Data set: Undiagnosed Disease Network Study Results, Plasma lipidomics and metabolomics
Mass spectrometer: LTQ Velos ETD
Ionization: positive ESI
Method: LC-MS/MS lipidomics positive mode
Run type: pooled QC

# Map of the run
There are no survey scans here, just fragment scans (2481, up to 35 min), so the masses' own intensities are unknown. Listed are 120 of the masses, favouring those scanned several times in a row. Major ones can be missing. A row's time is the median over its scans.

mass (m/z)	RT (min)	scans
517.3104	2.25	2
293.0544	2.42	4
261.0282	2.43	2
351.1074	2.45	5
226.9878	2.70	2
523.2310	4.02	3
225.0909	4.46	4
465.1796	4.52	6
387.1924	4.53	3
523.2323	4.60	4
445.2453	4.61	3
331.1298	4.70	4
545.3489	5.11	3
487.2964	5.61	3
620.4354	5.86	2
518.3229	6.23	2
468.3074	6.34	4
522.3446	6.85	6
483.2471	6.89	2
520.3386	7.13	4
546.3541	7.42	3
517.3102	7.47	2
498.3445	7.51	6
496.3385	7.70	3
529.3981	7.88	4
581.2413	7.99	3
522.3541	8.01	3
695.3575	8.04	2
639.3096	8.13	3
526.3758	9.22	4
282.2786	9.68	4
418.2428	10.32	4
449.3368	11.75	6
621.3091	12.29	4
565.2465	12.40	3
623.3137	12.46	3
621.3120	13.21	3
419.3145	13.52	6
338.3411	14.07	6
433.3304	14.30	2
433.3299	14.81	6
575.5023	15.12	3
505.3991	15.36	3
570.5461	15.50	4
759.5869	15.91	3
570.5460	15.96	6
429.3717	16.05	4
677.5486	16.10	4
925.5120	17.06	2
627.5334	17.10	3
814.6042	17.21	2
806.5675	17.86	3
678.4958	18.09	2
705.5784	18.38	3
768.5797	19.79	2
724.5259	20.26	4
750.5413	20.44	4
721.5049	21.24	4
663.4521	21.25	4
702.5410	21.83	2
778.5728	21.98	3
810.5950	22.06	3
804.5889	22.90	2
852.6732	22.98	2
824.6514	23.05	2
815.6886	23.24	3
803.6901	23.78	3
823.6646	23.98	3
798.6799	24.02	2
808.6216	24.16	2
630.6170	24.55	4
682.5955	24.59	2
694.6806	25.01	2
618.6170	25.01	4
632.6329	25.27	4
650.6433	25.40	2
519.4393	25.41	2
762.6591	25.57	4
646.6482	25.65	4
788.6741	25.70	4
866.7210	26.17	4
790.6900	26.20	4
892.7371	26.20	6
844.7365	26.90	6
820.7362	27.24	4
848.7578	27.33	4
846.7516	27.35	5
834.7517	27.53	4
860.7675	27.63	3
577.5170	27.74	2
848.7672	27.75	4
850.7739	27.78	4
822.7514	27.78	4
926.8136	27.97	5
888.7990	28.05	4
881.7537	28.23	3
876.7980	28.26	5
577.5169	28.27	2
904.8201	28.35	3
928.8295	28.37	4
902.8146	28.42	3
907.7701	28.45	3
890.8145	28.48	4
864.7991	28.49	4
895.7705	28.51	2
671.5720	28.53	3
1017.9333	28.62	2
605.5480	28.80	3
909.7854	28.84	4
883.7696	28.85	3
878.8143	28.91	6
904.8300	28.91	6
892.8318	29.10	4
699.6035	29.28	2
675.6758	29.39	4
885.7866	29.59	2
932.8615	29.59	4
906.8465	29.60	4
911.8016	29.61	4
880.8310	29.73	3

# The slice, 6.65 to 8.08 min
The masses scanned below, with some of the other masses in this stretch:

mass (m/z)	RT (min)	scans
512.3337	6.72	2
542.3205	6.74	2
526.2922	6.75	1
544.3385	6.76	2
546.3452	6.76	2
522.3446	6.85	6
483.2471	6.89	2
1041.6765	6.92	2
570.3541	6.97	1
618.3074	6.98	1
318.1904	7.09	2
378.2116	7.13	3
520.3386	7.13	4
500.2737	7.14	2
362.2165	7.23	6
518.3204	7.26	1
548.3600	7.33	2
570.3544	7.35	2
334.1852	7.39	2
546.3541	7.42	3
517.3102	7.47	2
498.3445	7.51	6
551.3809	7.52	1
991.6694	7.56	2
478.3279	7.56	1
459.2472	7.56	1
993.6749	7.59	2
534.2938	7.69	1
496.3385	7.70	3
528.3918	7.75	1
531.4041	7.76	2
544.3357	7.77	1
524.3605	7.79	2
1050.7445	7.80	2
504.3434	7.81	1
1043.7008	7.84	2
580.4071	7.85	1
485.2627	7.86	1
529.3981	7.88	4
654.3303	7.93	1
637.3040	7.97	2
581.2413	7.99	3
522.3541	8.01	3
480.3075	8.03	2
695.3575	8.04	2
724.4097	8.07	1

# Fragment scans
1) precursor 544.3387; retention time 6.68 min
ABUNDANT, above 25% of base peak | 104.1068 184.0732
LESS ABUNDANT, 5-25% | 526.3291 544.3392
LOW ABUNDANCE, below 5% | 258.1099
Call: Lipid: LPC 20:4 (C28H50NO7P, [M+H]+).
Peak formulas, by exact mass: 104.1068 = C5H14NO+; 184.0732 = C5H15NO4P+; 526.3291 = C28H49NO6P+ loss of H2O; 544.3392 = precursor

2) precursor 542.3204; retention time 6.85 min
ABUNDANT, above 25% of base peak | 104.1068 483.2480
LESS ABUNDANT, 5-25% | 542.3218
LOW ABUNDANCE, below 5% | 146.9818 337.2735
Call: Ion C26H50NNaO7P+, likely [M+Na]+ of C26H50NO7P; structure open. Likely class: Glycerophospholipids.
Peak formulas, by exact mass: 104.1068 = C5H14NO+; 146.9818 = C2H5NaO4P+; 483.2480 = C23H41NaO7P+ loss of C3H9N; 542.3218 = precursor

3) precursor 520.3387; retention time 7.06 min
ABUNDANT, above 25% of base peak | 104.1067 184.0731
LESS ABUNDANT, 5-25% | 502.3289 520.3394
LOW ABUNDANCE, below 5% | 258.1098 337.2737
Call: Lipid: LPC 18:2 (C26H50NO7P, [M+H]+).
Peak formulas, by exact mass: 104.1067 = C5H14NO+; 184.0731 = C5H15NO4P+; 502.3289 = C26H49NO6P+ loss of H2O; 520.3394 = precursor

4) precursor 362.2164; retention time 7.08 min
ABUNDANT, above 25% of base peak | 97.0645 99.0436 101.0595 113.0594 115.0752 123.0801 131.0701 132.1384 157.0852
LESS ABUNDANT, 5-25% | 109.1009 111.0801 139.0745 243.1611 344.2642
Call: Composition C17H32NO7+; not identified further.
Peak formulas, by exact mass: 97.0645 = C6H9O+; 99.0436 = C5H7O2+; 101.0595 = C5H9O2+; 109.1009 = C8H13+; 111.0801 = C7H11O+; 113.0594 = C6H9O2+; 115.0752 = C6H11O2+; 123.0801 = C8H11O+; 131.0701 = C6H11O3+; 139.0745 = C8H11O2+; 157.0852 = C8H13O3+; 243.1611 = C16H21NO+•

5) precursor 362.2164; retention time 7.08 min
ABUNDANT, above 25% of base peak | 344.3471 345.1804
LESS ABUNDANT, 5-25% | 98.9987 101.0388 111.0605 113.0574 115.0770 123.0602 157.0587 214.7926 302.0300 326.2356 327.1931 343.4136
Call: Composition C17H32NO7+; not identified further. This scan alone may not settle the call.

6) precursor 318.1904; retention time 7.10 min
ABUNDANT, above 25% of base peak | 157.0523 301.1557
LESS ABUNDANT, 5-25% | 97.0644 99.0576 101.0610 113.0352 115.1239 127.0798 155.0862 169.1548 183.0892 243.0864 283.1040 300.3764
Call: Composition C15H28NO6+; not identified further. This scan alone may not settle the call. Some main peaks are unassigned, so the spectrum may be mixed.

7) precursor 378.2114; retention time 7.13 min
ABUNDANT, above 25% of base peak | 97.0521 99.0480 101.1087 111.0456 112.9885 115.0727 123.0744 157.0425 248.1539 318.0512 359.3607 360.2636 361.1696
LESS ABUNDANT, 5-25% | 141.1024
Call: Tentative composition C17H32NO8+. This scan alone may not settle the call.

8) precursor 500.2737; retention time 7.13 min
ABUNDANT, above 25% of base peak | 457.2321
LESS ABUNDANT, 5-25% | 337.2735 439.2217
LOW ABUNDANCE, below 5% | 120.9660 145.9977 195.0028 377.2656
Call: Tentatively the lipid LPE 18:2 (C23H44NO7P, [M+Na]+).
Peak formulas, by exact mass: 337.2735 = C21H37O3+; 439.2217 = C21H37NaO6P+ loss of C2H7NO; 457.2321 = C21H39NaO7P+ loss of C2H5N

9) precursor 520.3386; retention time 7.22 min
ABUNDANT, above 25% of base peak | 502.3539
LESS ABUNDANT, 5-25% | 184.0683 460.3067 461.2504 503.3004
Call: Tentative composition C26H51NO7P+. This scan alone may not settle the call. Some main peaks are unassigned, so the spectrum may be mixed.

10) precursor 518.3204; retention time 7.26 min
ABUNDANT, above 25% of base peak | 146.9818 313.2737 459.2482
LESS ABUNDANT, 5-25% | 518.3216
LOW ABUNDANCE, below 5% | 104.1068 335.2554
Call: Tentatively the lipid LPC 16:0 (C24H50NO7P, [M+Na]+).
Peak formulas, by exact mass: 146.9818 = C2H5NaO4P+; 313.2737 = C19H37O3+; 459.2482 = C21H41NaO7P+ loss of C3H9N; 518.3216 = precursor

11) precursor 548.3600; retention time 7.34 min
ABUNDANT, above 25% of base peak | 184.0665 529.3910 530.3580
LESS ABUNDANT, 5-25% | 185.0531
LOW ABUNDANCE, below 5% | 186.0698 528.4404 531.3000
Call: Tentative composition C28H53NO7P+. The selected precursor is its M+2 isotope peak.

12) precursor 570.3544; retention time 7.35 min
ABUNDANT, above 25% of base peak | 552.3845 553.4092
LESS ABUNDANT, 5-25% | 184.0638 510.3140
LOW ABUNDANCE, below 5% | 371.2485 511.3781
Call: Composition C30H53NO7P+; not identified further. This scan alone may not settle the call. Some main peaks are unassigned, so the spectrum may be mixed.

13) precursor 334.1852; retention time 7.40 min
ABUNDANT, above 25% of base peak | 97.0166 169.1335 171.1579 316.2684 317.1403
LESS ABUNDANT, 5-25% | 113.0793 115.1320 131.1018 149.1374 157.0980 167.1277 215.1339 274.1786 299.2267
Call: Composition C15H28NO7+; not identified further. This scan alone may not settle the call.

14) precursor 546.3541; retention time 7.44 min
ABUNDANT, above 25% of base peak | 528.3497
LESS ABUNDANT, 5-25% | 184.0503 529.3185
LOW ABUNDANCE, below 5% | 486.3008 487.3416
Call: Composition C28H53NO7P+; not identified further. This scan alone may not settle the call.

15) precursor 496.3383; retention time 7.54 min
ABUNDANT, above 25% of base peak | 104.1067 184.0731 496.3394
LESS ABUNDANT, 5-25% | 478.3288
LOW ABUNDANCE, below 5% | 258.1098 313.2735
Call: Lipid: LPC 16:0 (C24H50NO7P, [M+H]+). The spectrum gives chain length, not branching or attachment site.
Peak formulas, by exact mass: 104.1067 = C5H14NO+; 184.0731 = C5H15NO4P+; 478.3288 = C24H49NO6P+ loss of H2O; 496.3394 = precursor

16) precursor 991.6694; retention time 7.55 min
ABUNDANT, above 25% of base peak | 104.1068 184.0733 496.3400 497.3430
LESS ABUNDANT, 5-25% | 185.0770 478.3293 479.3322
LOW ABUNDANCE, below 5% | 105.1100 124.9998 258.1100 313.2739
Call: Composition C48H101N2O14P2+; not identified further. Likely class: Glycerophospholipids.
Peak formulas, by exact mass: 104.1068 = C5H14NO+; 184.0733 = C5H15NO4P+

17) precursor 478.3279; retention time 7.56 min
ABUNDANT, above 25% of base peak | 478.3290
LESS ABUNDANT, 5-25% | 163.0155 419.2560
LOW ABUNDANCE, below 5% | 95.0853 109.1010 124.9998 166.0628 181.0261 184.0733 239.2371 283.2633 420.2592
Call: Composition C24H49NO6P+; not identified further. Likely class: Glycerophospholipids.
Peak formulas, by exact mass: 124.9998 = C2H6O4P+; 163.0155 = C5H8O4P+; 181.0261 = C5H10O5P+; 184.0733 = C5H15NO4P+; 239.2371 = C16H31O+; 283.2633 = C18H35O2+; 419.2560 = C21H40O6P+ loss of C3H9N; 478.3290 = precursor

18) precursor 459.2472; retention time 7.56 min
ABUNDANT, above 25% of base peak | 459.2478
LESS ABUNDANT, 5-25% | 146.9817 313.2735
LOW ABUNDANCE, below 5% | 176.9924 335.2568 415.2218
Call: Tentatively C=COP(=O)(O)OCC(O)COC(=O)CCCCCCCCCCCCCCC or a related isomer (C21H41O7P, [M+Na]+). Likely class: Glycerophospholipids.
Peak formulas, by exact mass: 146.9817 = C2H5NaO4P+; 313.2735 = C19H37O3+; 415.2218 = C19H37NaO6P+ loss of C2H4O; 459.2478 = precursor
Possible structures for C21H41O7P [M+Na]+ (probability): C=COP(=O)(O)OCC(O)COC(=O)CCCCCCCCCCCCCCC, p=0.25; CCCCCCCCCCCCCCCC(=O)OCC(O)COP1(=O)OCCO1 (in silico), p=0.10; other, p=0.65

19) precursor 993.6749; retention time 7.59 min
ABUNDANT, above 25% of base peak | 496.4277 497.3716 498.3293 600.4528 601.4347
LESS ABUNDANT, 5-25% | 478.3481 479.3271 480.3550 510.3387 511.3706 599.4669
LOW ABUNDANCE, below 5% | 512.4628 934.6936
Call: Tentative composition C48H101N2O14P2+. The selected precursor is its M+2 isotope peak.

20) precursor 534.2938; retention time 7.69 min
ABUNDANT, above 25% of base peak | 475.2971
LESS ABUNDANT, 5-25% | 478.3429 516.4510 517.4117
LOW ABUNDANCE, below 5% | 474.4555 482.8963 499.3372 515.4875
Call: Appears at about the same time as scan 15, and together they fit one molecule, C24H50NO7P, as [M+H]+ there and [M+K]+ here. That would make the ion C24H50KNO7P+.

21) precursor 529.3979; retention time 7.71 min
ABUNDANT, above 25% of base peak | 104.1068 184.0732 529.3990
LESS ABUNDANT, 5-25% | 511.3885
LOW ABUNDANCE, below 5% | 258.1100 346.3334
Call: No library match. Tentative formulas, best first: C32H53N2O4+ 0.84. Top candidate: [M+H]+ of C32H52N2O4. If C32H53N2O4+: assigned ions: 511.3885 C32H51N2O3+, 104.1068 C5H14NO+. Mass differences fit H2O to 511.3885.

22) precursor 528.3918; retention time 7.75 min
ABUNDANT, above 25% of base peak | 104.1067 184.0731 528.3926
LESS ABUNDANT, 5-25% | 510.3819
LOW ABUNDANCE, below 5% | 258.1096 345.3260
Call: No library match. Tentative formulas, best first: C28H55N3O4P+ 0.08. Mass differences fit H2O to 510.3819. Low-mass fragments fit 104.1067 C5H14NO+. Often a marker: 104.1067 (choline); isomers are possible.

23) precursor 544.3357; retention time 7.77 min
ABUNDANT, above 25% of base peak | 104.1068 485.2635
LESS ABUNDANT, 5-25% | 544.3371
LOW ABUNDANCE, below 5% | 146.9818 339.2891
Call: Ion C26H52NNaO7P+, likely [M+Na]+ of C26H52NO7P; structure open. Likely class: Glycerophospholipids.
Peak formulas, by exact mass: 104.1068 = C5H14NO+; 146.9818 = C2H5NaO4P+; 485.2635 = C23H43NaO7P+ loss of C3H9N; 544.3371 = precursor

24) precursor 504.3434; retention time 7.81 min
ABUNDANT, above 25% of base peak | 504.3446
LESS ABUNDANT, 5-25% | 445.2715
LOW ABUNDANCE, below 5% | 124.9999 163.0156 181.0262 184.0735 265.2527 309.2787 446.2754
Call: Composition C26H51NO6P+; not identified further. Likely class: Glycerophospholipids.
Peak formulas, by exact mass: 124.9999 = C2H6O4P+; 163.0156 = C5H8O4P+; 181.0262 = C5H10O5P+; 184.0735 = C5H15NO4P+; 265.2527 = C18H33O+; 445.2715 = C23H42O6P+ loss of C3H9N; 504.3446 = precursor

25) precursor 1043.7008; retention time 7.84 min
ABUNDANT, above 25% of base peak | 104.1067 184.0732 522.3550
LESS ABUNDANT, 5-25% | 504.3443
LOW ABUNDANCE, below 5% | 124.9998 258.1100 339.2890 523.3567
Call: Comes out with scan 23, and together they fit one molecule, C26H52NO7P, as [M+Na]+ there and [2M+H]+ here. That would make the ion C52H105N2O14P2+.
Peak formulas, by exact mass: 104.1067 = C5H14NO+; 184.0732 = C5H15NO4P+; 504.3443 = C26H51NO6P+

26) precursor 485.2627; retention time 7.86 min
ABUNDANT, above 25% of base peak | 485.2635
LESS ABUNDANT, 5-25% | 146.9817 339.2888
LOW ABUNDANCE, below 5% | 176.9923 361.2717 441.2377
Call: Ion C23H43NaO7P+, likely [M+Na]+ of C23H43O7P; structure open. Likely class: Glycerophospholipids.
Peak formulas, by exact mass: 146.9817 = C2H5NaO4P+; 339.2888 = C21H39O3+; 441.2377 = C21H39NaO6P+ loss of C2H4O; 485.2635 = precursor
Possible structures for C23H43O7P [M+Na]+ (probability): CCCCCCCCC=CCCCCCCCC(=O)OCC(O)COP1(=O)OCCO1 (in silico), p=0.17; C=COP(=O)(O)OCC(O)COC(=O)CCCCCCCC=CCCCCCCCC (in silico), p=0.03; other, p=0.80

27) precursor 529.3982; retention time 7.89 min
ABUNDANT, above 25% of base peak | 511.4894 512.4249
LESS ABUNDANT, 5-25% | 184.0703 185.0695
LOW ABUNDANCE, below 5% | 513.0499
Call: Tentative composition C32H53N2O4+. This scan alone may not settle the call. Some main peaks are unassigned, so the spectrum may be mixed.

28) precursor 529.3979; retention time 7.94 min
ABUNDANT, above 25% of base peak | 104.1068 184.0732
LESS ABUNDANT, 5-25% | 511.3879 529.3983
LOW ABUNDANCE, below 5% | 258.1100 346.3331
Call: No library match. Tentative formulas, best first: C32H53N2O4+ 0.79. Top candidate: [M+H]+ of C32H52N2O4. If C32H53N2O4+: assigned product ions: 511.3879 C32H51N2O3+, 104.1068 C5H14NO+. Mass differences fit H2O to 511.3879.

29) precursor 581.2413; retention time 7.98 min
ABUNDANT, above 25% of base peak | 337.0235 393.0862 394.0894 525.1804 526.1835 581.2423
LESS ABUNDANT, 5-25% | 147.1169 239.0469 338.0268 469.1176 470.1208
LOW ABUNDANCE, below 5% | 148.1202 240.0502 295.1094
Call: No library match. No formula scored well. Mass differences fit C4H8 to 525.1804. Low-mass fragments fit 147.1169 C11H15+.

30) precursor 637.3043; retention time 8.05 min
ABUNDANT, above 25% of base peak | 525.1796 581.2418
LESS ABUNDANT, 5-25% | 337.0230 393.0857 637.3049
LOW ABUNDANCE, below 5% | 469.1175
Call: Tentative composition C33H51O8P2+. Another ion of the same compound would help confirm this.
Peak formulas, by exact mass: 337.0230 = C11H15O8P2+; 393.0857 = C15H23O8P2+; 469.1175 = C21H27O8P2+; 525.1796 = C25H35O8P2+; 581.2418 = C29H43O8P2+ loss of C4H8; 637.3049 = precursor

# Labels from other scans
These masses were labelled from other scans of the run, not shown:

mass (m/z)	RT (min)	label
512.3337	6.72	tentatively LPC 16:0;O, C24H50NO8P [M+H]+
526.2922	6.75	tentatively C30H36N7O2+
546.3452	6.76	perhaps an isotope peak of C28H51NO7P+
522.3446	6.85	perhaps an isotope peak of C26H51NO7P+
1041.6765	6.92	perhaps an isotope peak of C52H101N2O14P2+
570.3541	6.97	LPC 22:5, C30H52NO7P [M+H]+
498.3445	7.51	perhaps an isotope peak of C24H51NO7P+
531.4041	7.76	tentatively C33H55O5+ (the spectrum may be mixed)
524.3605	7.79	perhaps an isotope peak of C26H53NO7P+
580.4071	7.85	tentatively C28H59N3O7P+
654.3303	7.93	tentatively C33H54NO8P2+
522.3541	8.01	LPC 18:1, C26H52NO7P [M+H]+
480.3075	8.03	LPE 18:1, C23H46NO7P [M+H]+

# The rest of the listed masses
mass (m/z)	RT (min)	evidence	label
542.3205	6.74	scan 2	probably C26H50NO7P [M+Na]+
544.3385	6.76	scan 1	LPC 20:4, C28H50NO7P [M+H]+
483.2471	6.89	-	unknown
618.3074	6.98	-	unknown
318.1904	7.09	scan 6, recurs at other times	probably C15H28NO6+ (the spectrum may be mixed) (perhaps background, or a peak's tail)
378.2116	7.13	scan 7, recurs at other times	tentatively C17H32NO8+ (perhaps background, or a peak's tail)
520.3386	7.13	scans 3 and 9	LPC 18:2, C26H50NO7P [M+H]+
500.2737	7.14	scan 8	tentatively LPE 18:2, C23H44NO7P [M+Na]+
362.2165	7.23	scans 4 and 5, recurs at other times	C17H32NO7+ (perhaps background, or a peak's tail)
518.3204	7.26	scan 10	tentatively LPC 16:0, C24H50NO7P [M+Na]+
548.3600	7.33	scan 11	perhaps an isotope peak of C28H53NO7P+
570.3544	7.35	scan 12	probably C30H53NO7P+ (the spectrum may be mixed)
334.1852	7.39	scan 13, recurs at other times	probably C15H28NO7+ (perhaps background, or a peak's tail)
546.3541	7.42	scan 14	probably C28H53NO7P+
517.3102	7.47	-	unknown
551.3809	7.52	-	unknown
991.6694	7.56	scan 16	C48H101N2O14P2+
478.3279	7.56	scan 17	C24H49NO6P+
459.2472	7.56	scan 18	tentatively C=COP(=O)(O)OCC(O)COC(=O)CCCCCCCCCCCCCCC or an isomer, C21H41O7P [M+Na]+
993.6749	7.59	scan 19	perhaps an isotope peak of C48H101N2O14P2+
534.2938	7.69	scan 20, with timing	probably [M+K]+ of the molecule that gives 496.3385 (LPC 16:0)
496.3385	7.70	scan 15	LPC 16:0, C24H50NO7P [M+H]+
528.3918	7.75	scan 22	unknown
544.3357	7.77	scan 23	probably C26H52NO7P [M+Na]+
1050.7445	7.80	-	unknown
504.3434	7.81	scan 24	C26H51NO6P+
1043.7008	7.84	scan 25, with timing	probably [2M+H]+ of the molecule that gives 544.3357 (C26H52NO7P)
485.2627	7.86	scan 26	probably C23H43O7P [M+Na]+
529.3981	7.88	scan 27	tentatively C32H53N2O4+ (the spectrum may be mixed)
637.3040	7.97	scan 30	tentatively C33H51O8P2+
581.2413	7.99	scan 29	unknown
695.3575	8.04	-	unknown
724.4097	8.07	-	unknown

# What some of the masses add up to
- At 7.70 min, 2 masses probably come from one molecule, LPC 16:0 (C24H50NO7P): 496.3385 [M+H]+ and 534.2938 [M+K]+.
- At 7.77 min, 2 masses probably come from one molecule, C26H52NO7P: 544.3357 [M+Na]+ and 1043.7008 [2M+H]+.